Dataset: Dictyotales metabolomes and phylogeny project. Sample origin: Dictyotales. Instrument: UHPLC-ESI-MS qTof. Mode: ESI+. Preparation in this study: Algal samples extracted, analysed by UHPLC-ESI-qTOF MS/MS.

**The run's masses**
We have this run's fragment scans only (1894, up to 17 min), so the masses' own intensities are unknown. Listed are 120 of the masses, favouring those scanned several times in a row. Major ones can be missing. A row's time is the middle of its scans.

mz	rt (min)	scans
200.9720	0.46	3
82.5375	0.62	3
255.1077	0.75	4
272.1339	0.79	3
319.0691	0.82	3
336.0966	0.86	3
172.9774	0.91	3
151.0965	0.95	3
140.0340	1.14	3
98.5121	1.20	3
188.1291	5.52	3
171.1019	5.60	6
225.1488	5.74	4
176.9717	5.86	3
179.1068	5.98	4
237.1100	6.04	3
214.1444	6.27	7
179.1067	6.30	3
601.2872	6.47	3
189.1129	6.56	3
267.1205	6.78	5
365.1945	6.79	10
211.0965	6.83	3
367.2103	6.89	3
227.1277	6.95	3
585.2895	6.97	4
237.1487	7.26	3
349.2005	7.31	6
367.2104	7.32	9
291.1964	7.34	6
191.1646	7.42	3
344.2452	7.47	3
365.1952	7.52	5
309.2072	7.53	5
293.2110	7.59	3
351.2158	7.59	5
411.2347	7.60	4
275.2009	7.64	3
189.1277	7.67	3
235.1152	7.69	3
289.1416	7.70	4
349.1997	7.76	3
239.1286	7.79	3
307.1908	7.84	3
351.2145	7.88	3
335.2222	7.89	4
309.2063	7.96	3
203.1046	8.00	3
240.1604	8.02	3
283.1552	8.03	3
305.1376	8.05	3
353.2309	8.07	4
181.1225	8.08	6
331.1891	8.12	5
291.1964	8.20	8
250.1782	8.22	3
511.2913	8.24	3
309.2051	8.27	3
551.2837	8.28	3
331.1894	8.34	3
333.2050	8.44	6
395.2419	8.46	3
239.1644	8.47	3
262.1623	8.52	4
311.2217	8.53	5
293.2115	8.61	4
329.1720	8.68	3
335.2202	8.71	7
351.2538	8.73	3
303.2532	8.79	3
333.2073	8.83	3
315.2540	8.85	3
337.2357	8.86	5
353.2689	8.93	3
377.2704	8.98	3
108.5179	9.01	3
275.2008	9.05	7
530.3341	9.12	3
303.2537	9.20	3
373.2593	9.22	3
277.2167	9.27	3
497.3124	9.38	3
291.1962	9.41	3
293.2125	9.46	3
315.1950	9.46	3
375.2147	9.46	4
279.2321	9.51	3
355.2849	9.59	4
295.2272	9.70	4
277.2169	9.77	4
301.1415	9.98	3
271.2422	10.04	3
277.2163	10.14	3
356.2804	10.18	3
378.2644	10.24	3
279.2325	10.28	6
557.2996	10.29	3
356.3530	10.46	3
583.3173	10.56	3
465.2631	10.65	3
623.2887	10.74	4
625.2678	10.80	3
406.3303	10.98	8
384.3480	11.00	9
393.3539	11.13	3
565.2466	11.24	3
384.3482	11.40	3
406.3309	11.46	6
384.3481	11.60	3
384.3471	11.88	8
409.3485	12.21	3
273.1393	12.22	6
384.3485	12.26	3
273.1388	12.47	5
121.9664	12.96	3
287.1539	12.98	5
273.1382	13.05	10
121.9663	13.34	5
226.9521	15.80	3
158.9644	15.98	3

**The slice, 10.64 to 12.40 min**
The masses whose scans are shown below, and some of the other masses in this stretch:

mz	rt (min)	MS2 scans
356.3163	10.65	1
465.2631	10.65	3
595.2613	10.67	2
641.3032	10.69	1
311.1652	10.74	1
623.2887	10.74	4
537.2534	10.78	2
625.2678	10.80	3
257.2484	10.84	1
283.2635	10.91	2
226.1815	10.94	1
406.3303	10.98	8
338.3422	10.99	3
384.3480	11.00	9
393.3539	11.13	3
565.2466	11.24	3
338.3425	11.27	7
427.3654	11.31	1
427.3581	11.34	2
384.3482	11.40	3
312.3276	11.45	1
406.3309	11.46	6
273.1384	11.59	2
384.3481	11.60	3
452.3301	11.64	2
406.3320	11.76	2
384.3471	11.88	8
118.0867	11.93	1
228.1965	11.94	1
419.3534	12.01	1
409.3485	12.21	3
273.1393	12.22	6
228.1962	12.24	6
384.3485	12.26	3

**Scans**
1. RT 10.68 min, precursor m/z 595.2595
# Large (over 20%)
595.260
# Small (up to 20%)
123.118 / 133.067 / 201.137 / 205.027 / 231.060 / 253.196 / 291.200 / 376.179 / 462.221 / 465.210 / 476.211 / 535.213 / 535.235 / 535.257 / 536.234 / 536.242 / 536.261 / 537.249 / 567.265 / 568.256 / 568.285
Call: Precursor loses CO to 567.265.

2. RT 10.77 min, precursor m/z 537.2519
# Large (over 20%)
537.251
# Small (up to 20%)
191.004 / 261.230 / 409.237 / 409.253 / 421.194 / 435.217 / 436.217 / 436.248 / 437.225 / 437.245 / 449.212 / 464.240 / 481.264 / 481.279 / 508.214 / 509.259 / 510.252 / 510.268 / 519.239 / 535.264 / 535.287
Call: Precursor loses CO to 509.259.

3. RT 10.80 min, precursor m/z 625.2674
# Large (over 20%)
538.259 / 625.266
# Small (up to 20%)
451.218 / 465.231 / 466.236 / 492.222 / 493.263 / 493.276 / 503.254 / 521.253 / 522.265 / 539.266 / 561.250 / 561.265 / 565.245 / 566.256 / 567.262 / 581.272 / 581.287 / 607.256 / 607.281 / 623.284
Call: Precursor loses H2O to 607.256, C2H4O2 to 565.245, C3H2O3 to 539.266. Candidate ion formulas, none certain: C38H38N2NaO5+ 0.20; C34H42ClN2O7+ 0.08.

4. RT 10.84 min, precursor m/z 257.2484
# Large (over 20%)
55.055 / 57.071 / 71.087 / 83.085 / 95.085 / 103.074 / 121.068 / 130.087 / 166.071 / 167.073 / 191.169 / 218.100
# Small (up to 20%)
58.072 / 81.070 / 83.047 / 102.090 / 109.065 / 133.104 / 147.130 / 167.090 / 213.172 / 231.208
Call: Small ions: 83.085 C6H11+, 57.071 C4H9+, 55.055 C4H7+.

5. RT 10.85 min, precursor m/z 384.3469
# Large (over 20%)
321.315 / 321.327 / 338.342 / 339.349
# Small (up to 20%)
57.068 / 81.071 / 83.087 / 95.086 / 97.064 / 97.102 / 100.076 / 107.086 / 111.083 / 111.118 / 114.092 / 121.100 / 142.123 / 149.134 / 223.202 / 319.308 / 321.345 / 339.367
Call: Ion formula C23H46NO3+; adduct and structure open.
Peak formulas, by exact mass: 338.342 C22H44NO+ loss of CH2O2; 321.315 C22H41O+ loss of CH5NO2; 142.123 C8H16NO+; 114.092 C6H12NO+; 111.118 C8H15+; 107.086 C8H11+; 100.076 C5H10NO+; 97.102 C7H13+; 97.064 C6H9O+; 95.086 C7H11+; 83.087 C6H11+; 81.071 C6H9+

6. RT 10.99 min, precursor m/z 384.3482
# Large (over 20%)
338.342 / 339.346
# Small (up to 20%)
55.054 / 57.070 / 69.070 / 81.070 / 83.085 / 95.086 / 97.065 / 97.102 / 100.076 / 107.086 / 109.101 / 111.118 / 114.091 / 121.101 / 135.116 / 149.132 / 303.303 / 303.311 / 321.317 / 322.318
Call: Ion C23H46NO3+, likely [M+H]+ of C23H45NO3; structure open.
Peak formulas, by exact mass: 338.342 C22H44NO+ loss of CH2O2; 149.132 C11H17+; 121.101 C9H13+; 114.091 C6H12NO+; 111.118 C8H15+; 109.101 C8H13+; 107.086 C8H11+; 100.076 C5H10NO+; 97.102 C7H13+; 97.065 C6H9O+; 95.086 C7H11+; 83.085 C6H11+; 81.070 C6H9+; 69.070 C5H9+; 57.070 C4H9+; 55.054 C4H7+

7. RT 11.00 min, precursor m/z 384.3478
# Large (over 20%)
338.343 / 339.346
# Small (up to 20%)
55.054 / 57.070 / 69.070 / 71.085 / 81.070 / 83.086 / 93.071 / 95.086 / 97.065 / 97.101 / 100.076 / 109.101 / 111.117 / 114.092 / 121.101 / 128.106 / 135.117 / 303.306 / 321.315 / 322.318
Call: Ion C23H46NO3+, likely [M+H]+ of C23H45NO3; structure open. Likely class: Fatty Acyls.
Peak formulas, by exact mass: 338.343 C22H44NO+ loss of CH2O2; 321.315 C22H41O+ loss of CH5NO2; 303.306 C22H39+; 114.092 C6H12NO+; 111.117 C8H15+; 100.076 C5H10NO+; 97.101 C7H13+; 95.086 C7H11+; 83.086 C6H11+; 81.070 C6H9+; 71.085 C5H11+; 69.070 C5H9+; 57.070 C4H9+; 55.054 C4H7+

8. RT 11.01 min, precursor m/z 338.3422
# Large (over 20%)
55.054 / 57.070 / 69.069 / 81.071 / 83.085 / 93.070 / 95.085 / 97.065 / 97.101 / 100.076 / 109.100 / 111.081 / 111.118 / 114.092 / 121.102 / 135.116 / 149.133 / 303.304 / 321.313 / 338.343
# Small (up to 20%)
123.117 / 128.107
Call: Ion formula C22H44NO+; adduct and structure open. Likely class: Fatty Acyls.
Peak formulas, by exact mass: 338.343 precursor; 303.304 C22H39+ loss of H2O + NH3; 149.133 C11H17+; 135.116 C10H15+; 128.107 C7H14NO+; 123.117 C9H15+; 121.102 C9H13+; 114.092 C6H12NO+; 111.118 C8H15+; 111.081 C7H11O+; 109.100 C8H13+; 100.076 C5H10NO+; 97.101 C7H13+; 97.065 C6H9O+; 95.085 C7H11+; 93.070 C7H9+; 83.085 C6H11+; 81.071 C6H9+; 69.069 C5H9+; 57.070 C4H9+; 55.054 C4H7+

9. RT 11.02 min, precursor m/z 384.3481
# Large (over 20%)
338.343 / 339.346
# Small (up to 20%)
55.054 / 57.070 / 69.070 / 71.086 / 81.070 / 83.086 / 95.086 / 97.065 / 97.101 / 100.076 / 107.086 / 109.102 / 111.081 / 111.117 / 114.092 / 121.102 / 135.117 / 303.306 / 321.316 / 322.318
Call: Ion C23H46NO3+, likely [M+H]+ of C23H45NO3; structure open. Likely class: Fatty Acyls.
Peak formulas, by exact mass: 338.343 C22H44NO+ loss of CH2O2; 321.316 C22H41O+ loss of CH5NO2; 303.306 C22H39+; 135.117 C10H15+; 114.092 C6H12NO+; 111.117 C8H15+; 109.102 C8H13+; 100.076 C5H10NO+; 97.101 C7H13+; 97.065 C6H9O+; 95.086 C7H11+; 83.086 C6H11+; 81.070 C6H9+; 71.086 C5H11+; 69.070 C5H9+; 57.070 C4H9+; 55.054 C4H7+

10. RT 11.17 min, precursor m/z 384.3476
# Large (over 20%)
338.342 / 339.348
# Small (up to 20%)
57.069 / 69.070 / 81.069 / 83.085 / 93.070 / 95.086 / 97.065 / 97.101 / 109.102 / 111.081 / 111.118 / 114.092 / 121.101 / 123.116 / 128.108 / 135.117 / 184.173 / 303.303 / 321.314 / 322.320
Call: Ion C23H46NO3+, likely [M+H]+ of C23H45NO3; structure open.
Peak formulas, by exact mass: 338.342 C22H44NO+ loss of CH2O2; 135.117 C10H15+; 128.108 C7H14NO+; 121.101 C9H13+; 114.092 C6H12NO+; 111.081 C7H11O+; 109.102 C8H13+; 97.101 C7H13+; 97.065 C6H9O+; 95.086 C7H11+; 93.070 C7H9+; 83.085 C6H11+; 81.069 C6H9+; 69.070 C5H9+; 57.069 C4H9+

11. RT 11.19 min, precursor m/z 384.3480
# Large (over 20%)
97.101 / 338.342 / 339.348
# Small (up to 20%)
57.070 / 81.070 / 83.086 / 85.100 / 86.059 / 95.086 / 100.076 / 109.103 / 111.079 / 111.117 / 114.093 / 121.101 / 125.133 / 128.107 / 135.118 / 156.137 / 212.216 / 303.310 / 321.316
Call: Ion C23H46NO3+, likely [M+H]+ of C23H45NO3; structure open.
Peak formulas, by exact mass: 338.342 C22H44NO+ loss of CH2O2; 321.316 C22H41O+ loss of CH5NO2; 128.107 C7H14NO+; 125.133 C9H17+; 121.101 C9H13+; 111.117 C8H15+; 100.076 C5H10NO+; 97.101 C7H13+; 95.086 C7H11+; 86.059 C4H8NO+; 83.086 C6H11+; 81.070 C6H9+; 57.070 C4H9+
Possible structures for C23H45NO3 [M+H]+ (probability): 23-amino-23-oxotricosanoic acid, NC(=O)CCCCCCCCCCCCCCCCCCCCCC(=O)O, p=0.09; 2-amino-8-oxotricosanoic acid, CCCCCCCCCCCCCCCC(=O)CCCCCC(N)C(=O)O, p=0.05; other, p=0.86

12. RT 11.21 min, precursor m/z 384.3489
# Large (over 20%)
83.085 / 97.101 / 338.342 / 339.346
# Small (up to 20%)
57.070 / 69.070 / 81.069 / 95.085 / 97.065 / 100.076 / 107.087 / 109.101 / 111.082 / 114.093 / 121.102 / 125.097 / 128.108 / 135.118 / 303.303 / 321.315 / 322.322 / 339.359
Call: Ion C23H46NO3+, likely [M+H]+ of C23H45NO3; structure open.
Peak formulas, by exact mass: 338.342 C22H44NO+ loss of CH2O2; 321.315 C22H41O+ loss of CH5NO2; 135.118 C10H15+; 125.097 C8H13O+; 121.102 C9H13+; 109.101 C8H13+; 100.076 C5H10NO+; 97.101 C7H13+; 97.065 C6H9O+; 95.085 C7H11+; 83.085 C6H11+; 69.070 C5H9+; 57.070 C4H9+
Possible structures for C23H45NO3 [M+H]+ (probability): 23-amino-23-oxotricosanoic acid, NC(=O)CCCCCCCCCCCCCCCCCCCCCC(=O)O, p=0.14; other, p=0.86

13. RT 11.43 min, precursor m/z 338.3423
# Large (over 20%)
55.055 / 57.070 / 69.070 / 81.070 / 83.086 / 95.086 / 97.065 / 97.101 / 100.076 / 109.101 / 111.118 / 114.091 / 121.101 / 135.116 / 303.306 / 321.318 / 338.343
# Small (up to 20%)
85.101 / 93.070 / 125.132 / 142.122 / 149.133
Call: Lipid FA 22:1 amide (C22H43NO, [M+H]+), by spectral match. The chain is known only by its carbons and double bonds. Belongs to fatty acid amide.
Peak formulas, by exact mass: 338.343 precursor; 303.306 C22H39+ loss of H2O + NH3; 149.133 C11H17+; 125.132 C9H17+; 121.101 C9H13+; 114.091 C6H12NO+; 111.118 C8H15+; 109.101 C8H13+; 100.076 C5H10NO+; 97.101 C7H13+; 97.065 C6H9O+; 95.086 C7H11+; 93.070 C7H9+; 85.101 C6H13+; 83.086 C6H11+; 81.070 C6H9+; 69.070 C5H9+; 57.070 C4H9+; 55.055 C4H7+

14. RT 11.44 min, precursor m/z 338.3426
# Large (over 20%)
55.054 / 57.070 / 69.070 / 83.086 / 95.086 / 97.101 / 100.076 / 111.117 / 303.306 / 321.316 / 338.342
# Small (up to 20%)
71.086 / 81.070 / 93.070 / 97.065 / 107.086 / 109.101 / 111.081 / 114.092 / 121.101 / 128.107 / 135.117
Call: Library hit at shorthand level: FA 22:1 amide | C22H43NO | [M+H]+. Double-bond position and branching are not determined. Compound class: fatty acid amide.
Peak formulas, by exact mass: 338.342 precursor; 321.316 C22H41O+ loss of NH3; 303.306 C22H39+ loss of H2O + NH3; 135.117 C10H15+; 128.107 C7H14NO+; 121.101 C9H13+; 114.092 C6H12NO+; 111.117 C8H15+; 111.081 C7H11O+; 109.101 C8H13+; 107.086 C8H11+; 100.076 C5H10NO+; 97.101 C7H13+; 97.065 C6H9O+; 95.086 C7H11+; 93.070 C7H9+; 83.086 C6H11+; 81.070 C6H9+; 71.086 C5H11+; 69.070 C5H9+; 57.070 C4H9+; 55.054 C4H7+

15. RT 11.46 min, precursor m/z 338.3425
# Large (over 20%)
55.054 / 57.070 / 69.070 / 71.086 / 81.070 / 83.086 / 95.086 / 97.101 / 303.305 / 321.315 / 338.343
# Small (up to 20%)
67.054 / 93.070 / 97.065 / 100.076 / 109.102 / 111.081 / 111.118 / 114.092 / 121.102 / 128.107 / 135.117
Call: Ion formula C22H44NO+; adduct and structure open. Likely class: Fatty Acyls.
Peak formulas, by exact mass: 338.343 precursor; 321.315 C22H41O+ loss of NH3; 303.305 C22H39+ loss of H2O + NH3; 135.117 C10H15+; 128.107 C7H14NO+; 121.102 C9H13+; 114.092 C6H12NO+; 111.118 C8H15+; 111.081 C7H11O+; 109.102 C8H13+; 100.076 C5H10NO+; 97.101 C7H13+; 97.065 C6H9O+; 95.086 C7H11+; 93.070 C7H9+; 83.086 C6H11+; 81.070 C6H9+; 71.086 C5H11+; 69.070 C5H9+; 67.054 C5H7+; 57.070 C4H9+; 55.054 C4H7+

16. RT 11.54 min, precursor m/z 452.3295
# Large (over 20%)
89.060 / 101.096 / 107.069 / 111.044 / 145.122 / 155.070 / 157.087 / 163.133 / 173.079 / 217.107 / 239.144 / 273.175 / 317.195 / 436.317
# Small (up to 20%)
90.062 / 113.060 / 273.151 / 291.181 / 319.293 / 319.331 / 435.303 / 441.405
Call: Precursor loses NH3 to 435.303. Small ions: 163.133 C8H19O3+, 145.122 C8H17O2+, 113.060 C6H9O2+, 89.060 C4H9O2+. Possible markers: 89.060 (polyethylene glycol unit).

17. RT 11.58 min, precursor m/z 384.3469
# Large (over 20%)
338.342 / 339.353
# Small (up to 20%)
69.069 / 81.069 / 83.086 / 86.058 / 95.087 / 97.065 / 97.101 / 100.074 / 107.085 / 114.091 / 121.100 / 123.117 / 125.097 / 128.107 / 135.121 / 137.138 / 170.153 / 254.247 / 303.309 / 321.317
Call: Ion formula C23H46NO3+; adduct and structure open.
Peak formulas, by exact mass: 338.342 C22H44NO+ loss of CH2O2; 321.317 C22H41O+ loss of CH5NO2; 128.107 C7H14NO+; 123.117 C9H15+; 114.091 C6H12NO+; 107.085 C8H11+; 97.101 C7H13+; 97.065 C6H9O+; 83.086 C6H11+; 81.069 C6H9+; 69.069 C5H9+

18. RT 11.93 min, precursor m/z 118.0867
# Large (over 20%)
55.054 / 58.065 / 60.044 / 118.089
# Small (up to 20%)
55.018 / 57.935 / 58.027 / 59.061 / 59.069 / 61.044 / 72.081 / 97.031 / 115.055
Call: Ion formula C5H12NO2+; adduct and structure open.
Peak formulas, by exact mass: 72.081 C4H10N+ loss of CH2O2; 60.044 C2H6NO+ loss of C3H6O; 58.065 C3H8N+ loss of C2H4O2; 55.054 C4H7+ loss of CH5NO2; 55.018 C3H3O+

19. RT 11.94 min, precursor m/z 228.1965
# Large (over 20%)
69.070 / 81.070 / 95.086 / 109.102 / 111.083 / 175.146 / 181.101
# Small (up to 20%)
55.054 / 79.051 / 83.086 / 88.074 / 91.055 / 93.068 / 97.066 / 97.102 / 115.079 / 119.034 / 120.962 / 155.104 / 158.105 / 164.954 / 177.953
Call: Ion formula C13H26NO2+; adduct and structure open.
Peak formulas, by exact mass: 109.102 C8H13+; 97.102 C7H13+; 95.086 C7H11+; 91.055 C7H7+; 83.086 C6H11+; 81.070 C6H9+; 69.070 C5H9+; 55.054 C4H7+

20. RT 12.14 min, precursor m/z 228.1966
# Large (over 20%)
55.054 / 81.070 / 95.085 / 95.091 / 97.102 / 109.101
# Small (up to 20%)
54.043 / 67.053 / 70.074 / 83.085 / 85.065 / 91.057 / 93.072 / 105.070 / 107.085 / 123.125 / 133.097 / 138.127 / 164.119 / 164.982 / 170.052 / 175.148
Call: Ion formula C13H26NO2+; adduct and structure open.
Peak formulas, by exact mass: 175.148 C13H19+ loss of 2 H2O + NH3; 164.119 C11H16O+•; 138.127 C9H16N+ loss of C4H10O2; 109.101 C8H13+; 107.085 C8H11+; 105.070 C8H9+; 97.102 C7H13+; 95.085 C7H11+; 85.065 C5H9O+; 83.085 C6H11+; 81.070 C6H9+; 55.054 C4H7+
Possible structures for C13H25NO2 [M+H]+ (probability): 13-aminotridec-8-enoic acid, NCCCCC=CCCCCCCC(=O)O, p=0.17; other, p=0.83

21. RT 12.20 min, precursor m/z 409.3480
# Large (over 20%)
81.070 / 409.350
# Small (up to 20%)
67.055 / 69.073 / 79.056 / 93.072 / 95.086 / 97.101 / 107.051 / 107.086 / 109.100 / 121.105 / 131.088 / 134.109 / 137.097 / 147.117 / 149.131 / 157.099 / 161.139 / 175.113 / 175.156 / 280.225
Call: Small ions: 147.117 C11H15+, 107.086 C8H11+, 97.101 C7H13+, 95.086 C7H11+, 81.070 C6H9+.

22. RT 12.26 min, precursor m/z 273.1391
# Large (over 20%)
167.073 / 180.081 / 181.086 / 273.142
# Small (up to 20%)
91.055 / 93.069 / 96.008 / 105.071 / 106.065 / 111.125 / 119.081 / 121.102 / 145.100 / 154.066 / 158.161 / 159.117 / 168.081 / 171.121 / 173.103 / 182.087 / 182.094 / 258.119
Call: Best ion formula, uncertain: C19H17N2+.
Peak formulas, by exact mass: 180.081 C13H10N+ loss of C6H7N; 168.081 C12H10N+; 167.073 C12H9N+•; 154.066 C11H8N+; 145.100 C11H13+; 106.065 C7H8N+; 105.071 C8H9+; 91.055 C7H7+

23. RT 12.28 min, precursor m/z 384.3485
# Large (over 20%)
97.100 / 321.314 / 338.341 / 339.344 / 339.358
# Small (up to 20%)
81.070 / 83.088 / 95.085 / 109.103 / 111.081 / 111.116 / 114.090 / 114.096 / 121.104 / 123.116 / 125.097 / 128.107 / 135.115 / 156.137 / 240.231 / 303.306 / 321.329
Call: Best ion formula, uncertain: C23H46NO3+.

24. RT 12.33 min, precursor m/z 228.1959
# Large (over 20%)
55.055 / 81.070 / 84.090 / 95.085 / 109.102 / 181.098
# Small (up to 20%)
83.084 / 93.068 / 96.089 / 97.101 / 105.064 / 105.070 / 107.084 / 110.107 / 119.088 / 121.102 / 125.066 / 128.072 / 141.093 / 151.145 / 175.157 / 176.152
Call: [M+H]+ of C13H25NO2; best candidate, uncertain: 1-(heptan-2-ylamino)cyclopentane-1-carboxylic acid, CCCCCC(C)NC1(C(=O)O)CCCC1. Likely class: Carboxylic acids and derivatives.
Peak formulas, by exact mass: 121.102 C9H13+; 109.102 C8H13+; 105.070 C8H9+; 97.101 C7H13+; 95.085 C7H11+; 81.070 C6H9+; 55.055 C4H7+
Possible structures for C13H25NO2 [M+H]+ (probability): 1-(heptan-2-ylamino)cyclopentane-1-carboxylic acid, CCCCCC(C)NC1(C(=O)O)CCCC1, p=0.52; other, p=0.48

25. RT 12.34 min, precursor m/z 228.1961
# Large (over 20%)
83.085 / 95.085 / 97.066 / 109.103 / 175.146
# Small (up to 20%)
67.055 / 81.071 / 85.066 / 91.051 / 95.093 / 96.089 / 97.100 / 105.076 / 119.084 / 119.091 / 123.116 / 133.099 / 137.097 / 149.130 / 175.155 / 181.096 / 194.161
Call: Ion formula C13H26NO2+; adduct and structure open.

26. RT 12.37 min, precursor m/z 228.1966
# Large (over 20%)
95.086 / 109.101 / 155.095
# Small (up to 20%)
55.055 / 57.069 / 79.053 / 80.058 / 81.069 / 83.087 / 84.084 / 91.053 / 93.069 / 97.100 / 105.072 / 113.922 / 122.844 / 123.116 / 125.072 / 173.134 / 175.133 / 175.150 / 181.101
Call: Best ion formula, uncertain: C13H26NO2+.
Peak formulas, by exact mass: 123.116 C9H15+; 109.101 C8H13+; 95.086 C7H11+; 93.069 C7H9+; 81.069 C6H9+; 57.069 C4H9+; 55.055 C4H7+

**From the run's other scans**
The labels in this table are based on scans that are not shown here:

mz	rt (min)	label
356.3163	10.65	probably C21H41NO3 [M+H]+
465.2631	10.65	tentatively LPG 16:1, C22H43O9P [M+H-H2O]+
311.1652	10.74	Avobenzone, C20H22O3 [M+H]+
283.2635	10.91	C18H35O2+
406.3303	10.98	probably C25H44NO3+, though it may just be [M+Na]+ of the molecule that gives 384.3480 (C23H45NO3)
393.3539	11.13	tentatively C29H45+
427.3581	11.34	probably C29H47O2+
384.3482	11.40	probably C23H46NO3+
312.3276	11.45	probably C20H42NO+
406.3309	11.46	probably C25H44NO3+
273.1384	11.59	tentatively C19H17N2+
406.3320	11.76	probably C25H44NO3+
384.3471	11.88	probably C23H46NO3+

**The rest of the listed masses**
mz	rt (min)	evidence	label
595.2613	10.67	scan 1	no label
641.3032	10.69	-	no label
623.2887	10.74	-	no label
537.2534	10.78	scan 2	no label
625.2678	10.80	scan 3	no label
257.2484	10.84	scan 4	no label
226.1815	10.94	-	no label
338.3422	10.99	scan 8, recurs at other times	C22H44NO+ (perhaps background, or a peak's tail)
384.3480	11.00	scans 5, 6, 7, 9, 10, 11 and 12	probably C23H45NO3 [M+H]+
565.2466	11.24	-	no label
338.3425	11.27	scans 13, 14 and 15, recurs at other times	putatively FA 22:1 amide, C22H43NO [M+H]+, usually a lab contaminant (perhaps background, or a peak's tail)
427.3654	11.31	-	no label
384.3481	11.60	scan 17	C23H46NO3+
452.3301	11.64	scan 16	no label
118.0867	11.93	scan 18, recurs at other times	C5H12NO2+ (perhaps background, or a peak's tail)
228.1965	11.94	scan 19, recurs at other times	C13H26NO2+ (perhaps background, or a peak's tail)
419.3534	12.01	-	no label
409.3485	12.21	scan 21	no label
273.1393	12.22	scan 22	tentatively C19H17N2+
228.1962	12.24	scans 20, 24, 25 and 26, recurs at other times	tentatively 1-(heptan-2-ylamino)cyclopentane-1-carboxylic acid, C13H25NO2 [M+H]+ (perhaps background, or a peak's tail)
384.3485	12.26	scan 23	tentatively C23H46NO3+